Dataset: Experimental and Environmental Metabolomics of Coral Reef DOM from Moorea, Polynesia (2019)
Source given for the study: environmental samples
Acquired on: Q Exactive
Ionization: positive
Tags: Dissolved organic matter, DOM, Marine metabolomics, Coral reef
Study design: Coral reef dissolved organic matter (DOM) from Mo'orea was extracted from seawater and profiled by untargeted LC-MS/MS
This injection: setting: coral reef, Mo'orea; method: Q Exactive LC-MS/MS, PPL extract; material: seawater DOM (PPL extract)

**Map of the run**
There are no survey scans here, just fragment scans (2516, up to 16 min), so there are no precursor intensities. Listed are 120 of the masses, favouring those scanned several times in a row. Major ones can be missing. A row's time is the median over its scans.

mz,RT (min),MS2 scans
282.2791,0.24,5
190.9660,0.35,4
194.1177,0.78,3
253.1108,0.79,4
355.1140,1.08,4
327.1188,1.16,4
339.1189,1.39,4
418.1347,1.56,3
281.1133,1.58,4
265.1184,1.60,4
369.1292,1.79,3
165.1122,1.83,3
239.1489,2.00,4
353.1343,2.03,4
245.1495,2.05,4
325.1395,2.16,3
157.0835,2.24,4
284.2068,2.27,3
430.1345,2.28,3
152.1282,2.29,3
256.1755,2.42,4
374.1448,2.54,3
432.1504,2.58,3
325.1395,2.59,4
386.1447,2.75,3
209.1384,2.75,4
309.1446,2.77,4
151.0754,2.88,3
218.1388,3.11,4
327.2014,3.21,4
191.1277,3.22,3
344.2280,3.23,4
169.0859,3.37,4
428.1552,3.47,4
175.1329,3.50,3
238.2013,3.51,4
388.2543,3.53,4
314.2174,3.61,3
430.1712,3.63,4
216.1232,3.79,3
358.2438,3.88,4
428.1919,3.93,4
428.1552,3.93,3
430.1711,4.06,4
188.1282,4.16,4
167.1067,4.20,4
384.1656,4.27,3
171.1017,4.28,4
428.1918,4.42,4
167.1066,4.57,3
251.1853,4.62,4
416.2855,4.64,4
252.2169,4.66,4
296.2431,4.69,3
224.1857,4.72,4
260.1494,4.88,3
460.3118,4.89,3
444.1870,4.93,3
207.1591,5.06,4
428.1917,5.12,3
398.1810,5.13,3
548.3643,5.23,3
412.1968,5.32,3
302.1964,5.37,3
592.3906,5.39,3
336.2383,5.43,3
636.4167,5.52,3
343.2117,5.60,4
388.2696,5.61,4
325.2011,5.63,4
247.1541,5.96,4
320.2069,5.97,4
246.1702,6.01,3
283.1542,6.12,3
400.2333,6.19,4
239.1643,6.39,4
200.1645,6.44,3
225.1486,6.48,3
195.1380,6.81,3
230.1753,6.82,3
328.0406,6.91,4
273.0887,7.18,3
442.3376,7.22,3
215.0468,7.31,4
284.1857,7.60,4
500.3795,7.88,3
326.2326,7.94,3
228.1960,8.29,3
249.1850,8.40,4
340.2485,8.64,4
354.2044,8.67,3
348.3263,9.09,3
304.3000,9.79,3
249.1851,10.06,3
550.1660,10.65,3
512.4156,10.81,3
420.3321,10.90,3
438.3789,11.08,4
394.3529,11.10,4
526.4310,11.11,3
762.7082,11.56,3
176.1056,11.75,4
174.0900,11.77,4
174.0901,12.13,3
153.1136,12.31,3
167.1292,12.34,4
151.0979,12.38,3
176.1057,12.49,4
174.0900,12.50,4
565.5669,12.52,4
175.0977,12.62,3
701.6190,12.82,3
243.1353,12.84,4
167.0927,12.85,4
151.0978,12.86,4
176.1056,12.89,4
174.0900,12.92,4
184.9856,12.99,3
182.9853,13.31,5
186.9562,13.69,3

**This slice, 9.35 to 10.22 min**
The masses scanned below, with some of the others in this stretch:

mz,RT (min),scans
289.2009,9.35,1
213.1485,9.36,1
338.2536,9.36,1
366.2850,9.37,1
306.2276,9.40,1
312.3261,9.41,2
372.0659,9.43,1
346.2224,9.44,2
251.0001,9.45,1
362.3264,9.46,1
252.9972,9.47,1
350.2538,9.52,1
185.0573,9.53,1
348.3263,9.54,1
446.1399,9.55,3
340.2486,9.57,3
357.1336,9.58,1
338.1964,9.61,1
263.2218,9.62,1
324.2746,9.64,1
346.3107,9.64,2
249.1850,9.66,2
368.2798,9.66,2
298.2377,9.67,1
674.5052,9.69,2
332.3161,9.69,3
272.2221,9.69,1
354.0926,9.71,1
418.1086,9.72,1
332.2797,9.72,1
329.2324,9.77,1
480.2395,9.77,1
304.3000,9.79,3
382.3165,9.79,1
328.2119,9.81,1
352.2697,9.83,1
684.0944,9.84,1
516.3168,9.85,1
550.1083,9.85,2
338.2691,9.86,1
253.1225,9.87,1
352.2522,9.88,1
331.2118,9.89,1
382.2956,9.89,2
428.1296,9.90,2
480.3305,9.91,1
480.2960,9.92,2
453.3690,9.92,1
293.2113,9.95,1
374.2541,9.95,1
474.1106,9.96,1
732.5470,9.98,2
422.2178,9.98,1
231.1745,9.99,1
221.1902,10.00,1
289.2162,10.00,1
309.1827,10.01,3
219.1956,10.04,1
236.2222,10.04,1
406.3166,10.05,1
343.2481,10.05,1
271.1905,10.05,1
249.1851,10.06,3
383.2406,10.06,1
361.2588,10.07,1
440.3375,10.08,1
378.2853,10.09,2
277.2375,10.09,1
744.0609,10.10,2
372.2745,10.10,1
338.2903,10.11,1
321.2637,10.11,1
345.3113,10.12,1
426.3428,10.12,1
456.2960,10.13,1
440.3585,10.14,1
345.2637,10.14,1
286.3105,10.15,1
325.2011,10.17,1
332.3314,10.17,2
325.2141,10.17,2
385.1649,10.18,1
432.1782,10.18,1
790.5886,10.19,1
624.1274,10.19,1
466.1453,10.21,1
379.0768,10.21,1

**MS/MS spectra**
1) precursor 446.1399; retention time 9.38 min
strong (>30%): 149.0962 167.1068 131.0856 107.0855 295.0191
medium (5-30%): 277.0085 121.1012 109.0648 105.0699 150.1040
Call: Fragments with one fitting formula: 167.1068 C10H15O2+, 149.0962 C10H13O+, 131.0856 C10H11+, 121.1012 C9H13+, 109.0648 C7H9O+, 107.0855 C8H11+, 105.0699 C8H9+.

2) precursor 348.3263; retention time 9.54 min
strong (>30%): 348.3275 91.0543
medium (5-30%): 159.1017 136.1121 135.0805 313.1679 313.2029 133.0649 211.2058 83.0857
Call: The ion is C23H42NO+. Confidence 0.97.
Annotated peaks: 83.0857: C6H11+; 91.0543: C7H7+; 133.0649: C9H9O+; 135.0805: C9H11O+; 136.1121: C9H14N+; 211.2058: C14H27O+ loss of C9H15N; 348.3275: C23H42NO+ precursor

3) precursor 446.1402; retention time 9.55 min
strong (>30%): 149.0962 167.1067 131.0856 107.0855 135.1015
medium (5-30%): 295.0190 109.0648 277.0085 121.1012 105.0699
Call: Fragments with one fitting formula: 149.0962 C10H13O+, 135.1015 C6H15O3+, 131.0856 C10H11+, 121.1012 C9H13+, 109.0648 C7H9O+, 107.0855 C8H11+, 105.0699 C8H9+.

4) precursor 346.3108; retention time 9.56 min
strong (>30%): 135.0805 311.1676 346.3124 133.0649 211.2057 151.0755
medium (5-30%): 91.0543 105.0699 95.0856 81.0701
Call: Tentative composition C23H40NO+. Confidence 0.75.
Annotated peaks: 81.0701: C6H9+; 91.0543: C7H7+; 95.0856: C7H11+; 105.0699: C8H9+; 133.0649: C9H9O+; 135.0805: C9H11O+; 211.2057: C14H27O+ loss of C9H13N; 346.3124: C23H40NO+ precursor

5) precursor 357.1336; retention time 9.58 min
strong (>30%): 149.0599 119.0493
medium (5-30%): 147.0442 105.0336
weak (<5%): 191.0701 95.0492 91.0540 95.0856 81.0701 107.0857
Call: The ion is C20H21O6+. Confidence 0.98.
Annotated peaks: 105.0336: C7H5O+; 119.0493: C8H7O+; 147.0442: C9H7O2+; 149.0599: C9H9O2+

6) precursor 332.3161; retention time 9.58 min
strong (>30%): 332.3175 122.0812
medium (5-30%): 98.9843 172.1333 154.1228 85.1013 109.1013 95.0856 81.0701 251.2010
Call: Tentative composition C19H42NO3+. Confidence 0.67.
Annotated peaks: 81.0701: C6H9+; 85.1013: C6H13+; 95.0856: C7H11+; 109.1013: C8H13+; 122.0812: C4H12NO3+; 154.1228: C9H16NO+; 172.1333: C9H18NO2+; 332.3175: C19H42NO3+ precursor

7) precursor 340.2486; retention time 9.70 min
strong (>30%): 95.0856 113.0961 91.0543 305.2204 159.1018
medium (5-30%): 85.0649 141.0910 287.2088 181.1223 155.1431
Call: Tentative composition C19H34NO4+. Confidence 0.82.
Annotated peaks: 85.0649: C5H9O+; 91.0543: C7H7+; 95.0856: C7H11+; 113.0961: C7H13O+; 141.0910: C8H13O2+ loss of C11H21NO2; 155.1431: C10H19O+ loss of C9H15NO3; 159.1018: C8H15O3+ loss of C11H19NO; 181.1223: C11H17O2+ loss of C8H17NO2

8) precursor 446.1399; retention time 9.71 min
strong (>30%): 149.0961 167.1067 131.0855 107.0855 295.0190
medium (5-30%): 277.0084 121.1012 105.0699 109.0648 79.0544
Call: Fragments with one fitting formula: 149.0961 C10H13O+, 131.0855 C10H11+, 121.1012 C9H13+, 109.0648 C7H9O+, 107.0855 C8H11+, 105.0699 C8H9+, 79.0544 C6H7+.

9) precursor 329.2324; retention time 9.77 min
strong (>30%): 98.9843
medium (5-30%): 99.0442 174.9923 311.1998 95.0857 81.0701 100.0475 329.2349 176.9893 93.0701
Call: Tentative composition C18H33O5+. Some main peaks are unassigned, so the spectrum may be mixed.

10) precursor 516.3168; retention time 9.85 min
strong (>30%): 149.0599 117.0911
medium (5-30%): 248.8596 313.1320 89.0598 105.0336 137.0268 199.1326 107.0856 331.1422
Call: C26H46NO9+; most likely C26H42O9 as [M+NH4]+. No structure assigned. Confidence 0.97.
Annotated peaks: 89.0598: C4H9O2+; 105.0336: C7H5O+; 107.0856: C8H11+; 117.0911: C6H13O2+; 149.0599: C9H9O2+; 199.1326: C11H19O3+

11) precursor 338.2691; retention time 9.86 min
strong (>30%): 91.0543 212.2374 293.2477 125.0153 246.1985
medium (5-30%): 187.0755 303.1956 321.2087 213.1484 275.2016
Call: The ion is C20H36NO3+. Confidence 1.00.
Annotated peaks: 91.0543: C7H7+; 212.2374: C14H30N+ loss of C6H6O3; 213.1484: C12H21O3+ loss of C8H15N; 246.1985: C17H26O+•; 275.2016: C18H27O2+; 293.2477: C19H33O2+ loss of CH3NO

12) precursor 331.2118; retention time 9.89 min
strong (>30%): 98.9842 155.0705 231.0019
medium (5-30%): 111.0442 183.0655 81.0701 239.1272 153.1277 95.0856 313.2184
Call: C17H31O6+; most likely C17H30O6 as [M+H]+. No structure assigned. Confidence 0.92. Likely class: Fatty Acyls. A better scan would help confirm this.
Annotated peaks: 81.0701: C6H9+; 95.0856: C7H11+; 111.0442: C6H7O2+; 153.1277: C10H17O+ loss of C7H14O5; 155.0705: C8H11O3+ loss of C9H20O3

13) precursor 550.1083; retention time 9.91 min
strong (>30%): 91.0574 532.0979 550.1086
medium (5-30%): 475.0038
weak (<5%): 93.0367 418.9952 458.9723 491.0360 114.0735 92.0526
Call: Candidate ion formulas, none certain: C17H28NO17S+ 0.13. Neutral losses: H2O to 532.0979.

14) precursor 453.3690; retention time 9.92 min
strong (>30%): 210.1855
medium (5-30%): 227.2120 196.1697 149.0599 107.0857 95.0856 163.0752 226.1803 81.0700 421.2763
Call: Tentative composition C26H49N2O4+. Confidence 0.87.
Annotated peaks: 81.0700: C6H9+; 95.0856: C7H11+; 107.0857: C8H11+; 149.0599: C9H9O2+; 163.0752: C10H11O2+; 196.1697: C12H22NO+; 210.1855: C13H24NO+; 226.1803: C13H24NO2+; 227.2120: C13H27N2O+

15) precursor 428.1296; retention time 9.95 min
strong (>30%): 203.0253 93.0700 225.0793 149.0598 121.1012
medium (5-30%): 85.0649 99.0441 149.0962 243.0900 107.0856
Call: Fragments with one fitting formula: 149.0962 C10H13O+, 121.1012 C9H13+, 107.0856 C8H11+, 99.0441 C5H7O2+, 93.0700 C7H9+, 85.0649 C5H9O+.

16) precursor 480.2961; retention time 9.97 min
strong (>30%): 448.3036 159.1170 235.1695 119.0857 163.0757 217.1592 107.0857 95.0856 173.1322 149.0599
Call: The ion is C26H42NO7+. Confidence 0.97.
Annotated peaks: 95.0856: C7H11+; 107.0857: C8H11+; 119.0857: C9H11+; 149.0599: C9H9O2+; 159.1170: C12H15+; 163.0757: C10H11O2+; 173.1322: C13H17+; 217.1592: C15H21O+; 235.1695: C15H23O2+

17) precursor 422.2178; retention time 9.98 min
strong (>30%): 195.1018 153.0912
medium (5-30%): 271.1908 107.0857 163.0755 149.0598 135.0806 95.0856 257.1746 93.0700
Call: C22H32NO7+; most likely C22H28O7 as [M+NH4]+. No structure assigned. Confidence 0.90.
Annotated peaks: 93.0700: C7H9+; 95.0856: C7H11+; 107.0857: C8H11+; 135.0806: C9H11O+; 149.0598: C9H9O2+; 153.0912: C9H13O2+; 163.0755: C10H11O2+; 195.1018: C11H15O3+; 257.1746: C14H25O4+ loss of C8H7NO3; 271.1908: C15H27O4+ loss of C7H5NO3

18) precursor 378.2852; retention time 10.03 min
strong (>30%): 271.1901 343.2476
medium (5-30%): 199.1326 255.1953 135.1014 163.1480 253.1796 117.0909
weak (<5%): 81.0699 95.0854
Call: C19H40NO6+; most likely C19H36O6 as [M+NH4]+. No structure assigned. Some main peaks are unassigned, so the spectrum may be mixed.

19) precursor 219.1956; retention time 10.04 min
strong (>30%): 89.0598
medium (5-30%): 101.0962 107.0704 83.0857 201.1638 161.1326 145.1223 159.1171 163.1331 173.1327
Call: [M+H]+ of C12H26O3; a weak lead is 1-[2-(2-butoxyethoxy)ethoxy]butane, CCCCOCCOCCOCCCC or something close to it. Confidence 0.51. Likely class: Organooxygen compounds.
Annotated peaks: 83.0857: C6H11+; 101.0962: C6H13O+ loss of C6H14O2; 107.0704: C4H11O3+ loss of C8H16; 145.1223: C8H17O2+ loss of C4H10O; 163.1331: C8H19O3+ loss of C4H8

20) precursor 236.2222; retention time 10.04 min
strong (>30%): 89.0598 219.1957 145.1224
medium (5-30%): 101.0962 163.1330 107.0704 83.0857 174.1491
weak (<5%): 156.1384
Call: Comes out with scan 19, and the two masses fit one molecule, C12H26O3, as [M+H]+ there and [M+NH4]+ here. [M+NH4]+ of C12H26O3, probably 1-[2-(2-butoxyethoxy)ethoxy]butane, CCCCOCCOCCOCCCC. Confidence 0.80. Likely class: Organooxygen compounds.
Annotated peaks: 83.0857: C6H11+; 101.0962: C6H13O+ (piece *CCOCCCC); 107.0704: C4H11O3+ loss of C8H19N; 163.1330: C8H19O3+ (piece *OCCOCCOCCCC); 174.1491: C9H20NO2+; 219.1957: C12H27O3+ loss of NH3
Possible structures for C12H26O3 [M+NH4]+ (probability): 1-[2-(2-butoxyethoxy)ethoxy]butane, CCCCOCCOCCOCCCC 0.80; none of these 0.20

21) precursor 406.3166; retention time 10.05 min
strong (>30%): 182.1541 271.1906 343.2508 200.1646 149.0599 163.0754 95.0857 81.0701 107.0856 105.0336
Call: Tentative composition C21H44NO6+. Another ion of the same compound would help confirm this. Confidence 0.59.
Annotated peaks: 81.0701: C6H9+; 95.0857: C7H11+; 105.0336: C7H5O+; 107.0856: C8H11+; 149.0599: C9H9O2+; 163.0754: C10H11O2+; 182.1541: C11H20NO+; 200.1646: C11H22NO2+

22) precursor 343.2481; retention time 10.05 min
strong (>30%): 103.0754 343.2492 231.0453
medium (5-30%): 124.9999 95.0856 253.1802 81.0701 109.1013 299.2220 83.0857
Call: Tentative composition C19H35O5+. Confidence 0.56.
Annotated peaks: 81.0701: C6H9+; 83.0857: C6H11+; 95.0856: C7H11+; 103.0754: C5H11O2+; 109.1013: C8H13+; 253.1802: C15H25O3+ loss of C4H10O2; 299.2220: C17H31O4+ loss of C2H4O; 343.2492: C19H35O5+ precursor

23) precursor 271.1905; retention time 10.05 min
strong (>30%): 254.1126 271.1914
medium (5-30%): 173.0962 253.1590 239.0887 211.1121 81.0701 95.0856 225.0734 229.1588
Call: The ion is C15H27O4+. A better scan would help confirm this.

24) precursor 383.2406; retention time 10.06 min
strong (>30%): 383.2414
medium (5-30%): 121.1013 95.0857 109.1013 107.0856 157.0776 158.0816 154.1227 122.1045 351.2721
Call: Comes out with scan 18, and the two masses fit one molecule, C19H36O6, as [M+NH4]+ there and [M+Na]+ here. That would make the ion C19H36NaO6+.
Annotated peaks: 95.0857: C7H11+; 107.0856: C8H11+; 109.1013: C8H13+; 121.1013: C9H13+; 383.2414: C19H36NaO6+ precursor

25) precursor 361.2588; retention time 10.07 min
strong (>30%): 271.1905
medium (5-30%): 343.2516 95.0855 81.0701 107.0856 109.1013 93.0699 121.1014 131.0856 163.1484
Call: Appears at about the same time as scan 18, and the two masses fit one molecule, C19H36O6, as [M+NH4]+ there and [M+H]+ here. So this ion is probably C19H37O6+.
Annotated peaks: 81.0701: C6H9+; 93.0699: C7H9+; 95.0855: C7H11+; 107.0856: C8H11+; 109.1013: C8H13+; 121.1014: C9H13+; 131.0856: C10H11+; 163.1484: C12H19+; 271.1905: C15H27O4+ loss of C4H10O2

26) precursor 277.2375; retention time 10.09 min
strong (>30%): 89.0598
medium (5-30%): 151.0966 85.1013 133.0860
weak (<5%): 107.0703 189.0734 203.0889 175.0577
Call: [M+H]+ of C15H32O4, probably 2-[2-(2-nonoxyethoxy)ethoxy]ethanol, CCCCCCCCCOCCOCCOCCO. Confidence 0.74. Likely class: Organooxygen compounds.
Annotated peaks: 85.1013: C6H13+ (piece *CCCCCC); 107.0703: C4H11O3+ (piece *OCCOCCO); 151.0966: C6H15O4+ (piece *OCCOCCOCCO)
Possible structures for C15H32O4 [M+H]+ (probability): 2-[2-(2-nonoxyethoxy)ethoxy]ethanol, CCCCCCCCCOCCOCCOCCO 0.74; 2-[2-[2-(2-methyloctoxy)ethoxy]ethoxy]ethanol, CCCCCCC(C)COCCOCCOCCO 0.03; none of these 0.23

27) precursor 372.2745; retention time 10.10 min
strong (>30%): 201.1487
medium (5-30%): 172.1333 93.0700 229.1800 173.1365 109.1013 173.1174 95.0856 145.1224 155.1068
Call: Tentative composition C20H38NO5+. Confidence 0.82.
Annotated peaks: 93.0700: C7H9+; 95.0856: C7H11+; 109.1013: C8H13+; 145.1224: C8H17O2+; 155.1068: C9H15O2+; 172.1333: C9H18NO2+; 173.1174: C9H17O3+ loss of C11H21NO2; 201.1487: C11H21O3+ loss of C9H17NO2; 229.1800: C13H25O3+ loss of C7H13NO2

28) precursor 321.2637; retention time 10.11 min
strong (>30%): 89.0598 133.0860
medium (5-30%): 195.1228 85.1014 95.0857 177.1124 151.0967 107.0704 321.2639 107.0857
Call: [M+H]+ of C17H36O5; a weak lead is 2-[2-[2-(2-nonoxyethoxy)ethoxy]ethoxy]ethanol, CCCCCCCCCOCCOCCOCCOCCO or something close to it. Confidence 0.51. Likely class: Organooxygen compounds.
Annotated peaks: 85.1014: C6H13+; 95.0857: C7H11+; 107.0704: C4H11O3+; 107.0857: C8H11+; 151.0967: C6H15O4+ loss of C11H22O; 195.1228: C8H19O5+ loss of C9H18; 321.2639: C17H37O5+ precursor
Possible structures for C17H36O5 [M+H]+ (probability): 2-[2-[2-(2-nonoxyethoxy)ethoxy]ethoxy]ethanol, CCCCCCCCCOCCOCCOCCOCCO 0.20; none of these 0.80

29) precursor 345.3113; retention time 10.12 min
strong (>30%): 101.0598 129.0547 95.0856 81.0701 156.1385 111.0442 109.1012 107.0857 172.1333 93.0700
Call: Tentative composition C19H41N2O3+. Another ion of the same compound would help confirm this. Confidence 0.72.
Annotated peaks: 81.0701: C6H9+; 93.0700: C7H9+; 95.0856: C7H11+; 101.0598: C5H9O2+; 107.0857: C8H11+; 109.1012: C8H13+; 111.0442: C6H7O2+; 129.0547: C6H9O3+; 156.1385: C9H18NO+ loss of C10H23NO2; 172.1333: C9H18NO2+ loss of C10H23NO

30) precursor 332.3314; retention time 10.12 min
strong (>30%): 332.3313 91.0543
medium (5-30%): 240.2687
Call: Benzyl-dimethyl-tetradecylammonium, CCCCCCCCCCCCCC[N+](C)(C)Cc1ccccc1 or a close isomer (C23H42N, [M]+). Confidence 0.97. Likely class: Benzene and substituted derivatives.
Annotated peaks: 91.0543: C7H7+; 240.2687: C16H34N+ loss of C7H8; 332.3313: C23H42N+ precursor

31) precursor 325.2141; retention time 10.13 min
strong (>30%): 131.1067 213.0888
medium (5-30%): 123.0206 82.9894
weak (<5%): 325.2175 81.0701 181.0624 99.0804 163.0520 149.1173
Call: Tentative composition C15H34O5P+. Confidence 0.78.
Annotated peaks: 82.9894: H4O3P+; 123.0206: C3H8O3P+; 131.1067: C7H15O2+ loss of C8H19O3P; 213.0888: C7H18O5P+ loss of C8H16; 325.2175: C15H34O5P+ precursor

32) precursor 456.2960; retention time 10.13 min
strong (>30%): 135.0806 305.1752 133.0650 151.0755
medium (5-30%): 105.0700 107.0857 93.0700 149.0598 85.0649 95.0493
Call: C24H42NO7+; most likely C24H38O7 as [M+NH4]+. No structure assigned. A better scan would help confirm this. Confidence 0.84.
Annotated peaks: 85.0649: C5H9O+; 93.0700: C7H9+; 95.0493: C6H7O+; 105.0700: C8H9+; 107.0857: C8H11+; 133.0650: C9H9O+; 135.0806: C9H11O+; 149.0598: C9H9O2+; 151.0755: C9H11O2+

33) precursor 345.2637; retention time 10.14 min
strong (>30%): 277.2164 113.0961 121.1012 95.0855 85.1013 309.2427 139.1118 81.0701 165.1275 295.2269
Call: A weak lead: FA 18:1;O3 methyl ester, C19H36O5, [M+H]+. Confidence 0.54.
Annotated peaks: 81.0701: C6H9+; 85.1013: C6H13+; 95.0855: C7H11+; 113.0961: C7H13O+; 121.1012: C9H13+; 139.1118: C9H15O+; 165.1275: C11H17O+; 277.2164: C18H29O2+; 295.2269: C18H31O3+; 309.2427: C19H33O3+ loss of 2 H2O

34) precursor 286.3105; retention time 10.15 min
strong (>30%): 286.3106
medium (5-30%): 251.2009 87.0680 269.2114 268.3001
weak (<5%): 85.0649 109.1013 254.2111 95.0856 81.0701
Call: Tentative composition C18H40NO+.

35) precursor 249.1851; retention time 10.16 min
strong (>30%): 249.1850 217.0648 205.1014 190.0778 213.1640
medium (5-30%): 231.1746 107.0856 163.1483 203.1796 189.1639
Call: The ion is C16H25O2+. Confidence 1.00.
Annotated peaks: 107.0856: C8H11+ loss of C8H14O2; 163.1483: C12H19+ loss of C4H6O2; 189.1639: C14H21+ loss of C2H4O2; 203.1796: C15H23+ loss of CH2O2; 213.1640: C16H21+ loss of 2 H2O; 231.1746: C16H23O+ loss of H2O; 249.1850: C16H25O2+ precursor

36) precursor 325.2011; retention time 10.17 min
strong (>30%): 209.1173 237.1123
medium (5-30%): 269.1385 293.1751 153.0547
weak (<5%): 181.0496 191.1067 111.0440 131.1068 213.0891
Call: C18H29O5+; most likely C18H28O5 as [M+H]+. No structure assigned. Confidence 0.84.
Annotated peaks: 111.0440: C6H7O2+; 131.1068: C7H15O2+ loss of C11H14O3; 153.0547: C8H9O3+ loss of C10H20O2; 181.0496: C9H9O4+ loss of C9H20O; 191.1067: C12H15O2+ loss of C6H14O3; 209.1173: C12H17O3+ loss of C6H12O2; 237.1123: C13H17O4+ loss of C5H12O; 269.1385: C14H21O5+ loss of C4H8; 293.1751: C17H25O4+ loss of CH4O

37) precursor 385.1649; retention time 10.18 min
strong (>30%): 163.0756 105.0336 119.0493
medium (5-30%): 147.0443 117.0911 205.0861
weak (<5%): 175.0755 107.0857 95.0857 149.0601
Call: The ion is C22H25O6+. Confidence 0.96.
Annotated peaks: 95.0857: C7H11+; 105.0336: C7H5O+; 107.0857: C8H11+; 117.0911: C6H13O2+; 119.0493: C8H7O+; 147.0443: C9H7O2+; 163.0756: C10H11O2+; 175.0755: C11H11O2+; 205.0861: C12H13O3+ loss of C10H12O3

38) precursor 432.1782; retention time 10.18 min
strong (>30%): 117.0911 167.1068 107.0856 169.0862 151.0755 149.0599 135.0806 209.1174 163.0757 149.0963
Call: Candidate ion formulas, none certain: C19H31NO8P+ 0.85. If C19H31NO8P+: fragments: 209.1174 C12H17O3+, 169.0862 C9H13O3+, 167.1068 C10H15O2+, 163.0757 C10H11O2+, 151.0755 C9H11O2+, 149.0963 C10H13O+, 149.0599 C9H9O2+, 135.0806 C9H11O+, 117.0911 C6H13O2+, 107.0856 C8H11+.

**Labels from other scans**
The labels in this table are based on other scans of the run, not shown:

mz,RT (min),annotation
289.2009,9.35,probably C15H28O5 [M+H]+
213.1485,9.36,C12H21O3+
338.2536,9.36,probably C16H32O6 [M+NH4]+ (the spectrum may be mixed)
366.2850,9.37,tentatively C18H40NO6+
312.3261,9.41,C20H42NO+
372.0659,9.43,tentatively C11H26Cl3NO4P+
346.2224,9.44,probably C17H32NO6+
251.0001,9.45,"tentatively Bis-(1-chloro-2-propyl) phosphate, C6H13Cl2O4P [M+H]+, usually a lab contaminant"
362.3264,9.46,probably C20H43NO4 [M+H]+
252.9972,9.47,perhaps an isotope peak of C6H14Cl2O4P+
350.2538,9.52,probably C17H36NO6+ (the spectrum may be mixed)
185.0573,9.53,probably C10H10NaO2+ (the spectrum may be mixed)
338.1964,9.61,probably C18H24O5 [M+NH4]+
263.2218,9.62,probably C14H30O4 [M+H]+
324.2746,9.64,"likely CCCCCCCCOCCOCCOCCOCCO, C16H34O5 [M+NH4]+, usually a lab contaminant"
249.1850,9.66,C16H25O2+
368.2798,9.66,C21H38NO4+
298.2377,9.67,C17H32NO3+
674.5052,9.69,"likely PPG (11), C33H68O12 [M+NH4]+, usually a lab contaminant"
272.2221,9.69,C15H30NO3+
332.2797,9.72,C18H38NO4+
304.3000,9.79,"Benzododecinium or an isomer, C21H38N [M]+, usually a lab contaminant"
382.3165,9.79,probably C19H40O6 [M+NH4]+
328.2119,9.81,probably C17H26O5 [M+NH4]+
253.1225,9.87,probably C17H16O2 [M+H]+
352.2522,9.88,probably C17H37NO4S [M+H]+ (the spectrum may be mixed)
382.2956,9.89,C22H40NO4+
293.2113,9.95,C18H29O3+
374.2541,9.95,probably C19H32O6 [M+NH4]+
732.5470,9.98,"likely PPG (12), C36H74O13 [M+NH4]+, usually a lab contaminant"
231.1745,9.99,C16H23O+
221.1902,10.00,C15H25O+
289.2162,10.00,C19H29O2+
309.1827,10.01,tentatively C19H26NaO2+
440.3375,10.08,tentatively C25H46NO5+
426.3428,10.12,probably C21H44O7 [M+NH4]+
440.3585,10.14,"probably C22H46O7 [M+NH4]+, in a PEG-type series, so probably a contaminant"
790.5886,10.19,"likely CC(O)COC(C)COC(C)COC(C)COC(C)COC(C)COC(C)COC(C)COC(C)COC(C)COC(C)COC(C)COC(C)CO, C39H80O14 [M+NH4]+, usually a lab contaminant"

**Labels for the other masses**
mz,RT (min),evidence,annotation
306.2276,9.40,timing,probably [M+NH4]+ of the molecule that gives 289.2009 (C15H28O5)
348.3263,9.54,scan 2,C23H42NO+
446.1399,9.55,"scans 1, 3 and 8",not assigned
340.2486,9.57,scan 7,tentatively C19H34NO4+
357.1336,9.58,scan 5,C20H21O6+
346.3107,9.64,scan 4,tentatively C23H40NO+
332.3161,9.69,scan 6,tentatively C19H42NO3+
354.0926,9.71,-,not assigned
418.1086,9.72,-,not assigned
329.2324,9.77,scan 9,tentatively C18H33O5+ (the spectrum may be mixed)
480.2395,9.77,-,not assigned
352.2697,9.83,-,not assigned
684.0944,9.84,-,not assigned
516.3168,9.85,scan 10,probably C26H42O9 [M+NH4]+
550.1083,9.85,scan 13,not assigned
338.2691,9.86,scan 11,C20H36NO3+
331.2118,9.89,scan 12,probably C17H30O6 [M+H]+
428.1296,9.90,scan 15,not assigned
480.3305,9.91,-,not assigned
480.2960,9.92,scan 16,C26H42NO7+
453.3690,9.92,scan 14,tentatively C26H49N2O4+
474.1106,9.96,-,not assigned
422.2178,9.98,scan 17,probably C22H28O7 [M+NH4]+
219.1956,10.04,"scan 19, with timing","probably [M+H]+ of the molecule that gives 236.2222 (likely 1-[2-(2-butoxyethoxy)ethoxy]butane), usually a lab contaminant"
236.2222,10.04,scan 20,"likely 1-[2-(2-butoxyethoxy)ethoxy]butane, C12H26O3 [M+NH4]+, usually a lab contaminant"
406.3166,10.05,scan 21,tentatively C21H44NO6+
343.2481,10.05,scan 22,tentatively C19H35O5+
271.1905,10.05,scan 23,probably C15H27O4+
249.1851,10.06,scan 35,C16H25O2+
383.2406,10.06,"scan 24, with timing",probably [M+Na]+ of the molecule that gives 361.2588 (C19H36O6)
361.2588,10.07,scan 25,probably C19H36O6 [M+H]+
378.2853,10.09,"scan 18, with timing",probably [M+NH4]+ of the molecule that gives 361.2588 (C19H36O6)
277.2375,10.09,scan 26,"likely 2-[2-(2-nonoxyethoxy)ethoxy]ethanol, C15H32O4 [M+H]+, usually a lab contaminant"
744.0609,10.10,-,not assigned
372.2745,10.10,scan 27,tentatively C20H38NO5+
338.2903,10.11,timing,"probably [M+NH4]+ of the molecule that gives 321.2637 (C17H36O5), usually a lab contaminant"
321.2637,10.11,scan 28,"tentatively 2-[2-[2-(2-nonoxyethoxy)ethoxy]ethoxy]ethanol or an isomer, C17H36O5 [M+H]+, usually a lab contaminant"
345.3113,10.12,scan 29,tentatively C19H41N2O3+
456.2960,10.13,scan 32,probably C24H38O7 [M+NH4]+
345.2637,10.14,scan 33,"tentatively FA 18:1;O3 methyl ester, C19H36O5 [M+H]+"
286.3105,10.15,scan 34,tentatively C18H40NO+
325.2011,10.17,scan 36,probably C18H28O5 [M+H]+
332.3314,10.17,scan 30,"Benzyl-dimethyl-tetradecylammonium or an isomer, C23H42N [M]+, usually a lab contaminant"
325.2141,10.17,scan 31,tentatively C15H34O5P+
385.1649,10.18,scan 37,C22H25O6+
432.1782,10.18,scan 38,not assigned
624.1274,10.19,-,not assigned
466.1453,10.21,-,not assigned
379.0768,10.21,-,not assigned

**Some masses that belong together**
- At 9.35 min, 2 masses probably come from one molecule, C15H28O5: 289.2009 [M+H]+ and 306.2276 [M+NH4]+.
- At 10.04 min, 2 masses probably come from one molecule, likely 1-[2-(2-butoxyethoxy)ethoxy]butane (C12H26O3), usually a lab contaminant: 236.2222 [M+NH4]+ and 219.1956 [M+H]+.
- At 10.07 min, 3 masses probably come from one molecule, C19H36O6: 361.2588 [M+H]+, 383.2406 [M+Na]+ and 378.2853 [M+NH4]+.
- At 10.11 min, 2 masses probably come from one molecule, tentatively 2-[2-[2-(2-nonoxyethoxy)ethoxy]ethoxy]ethanol or an isomer (C17H36O5), usually a lab contaminant: 321.2637 [M+H]+ and 338.2903 [M+NH4]+.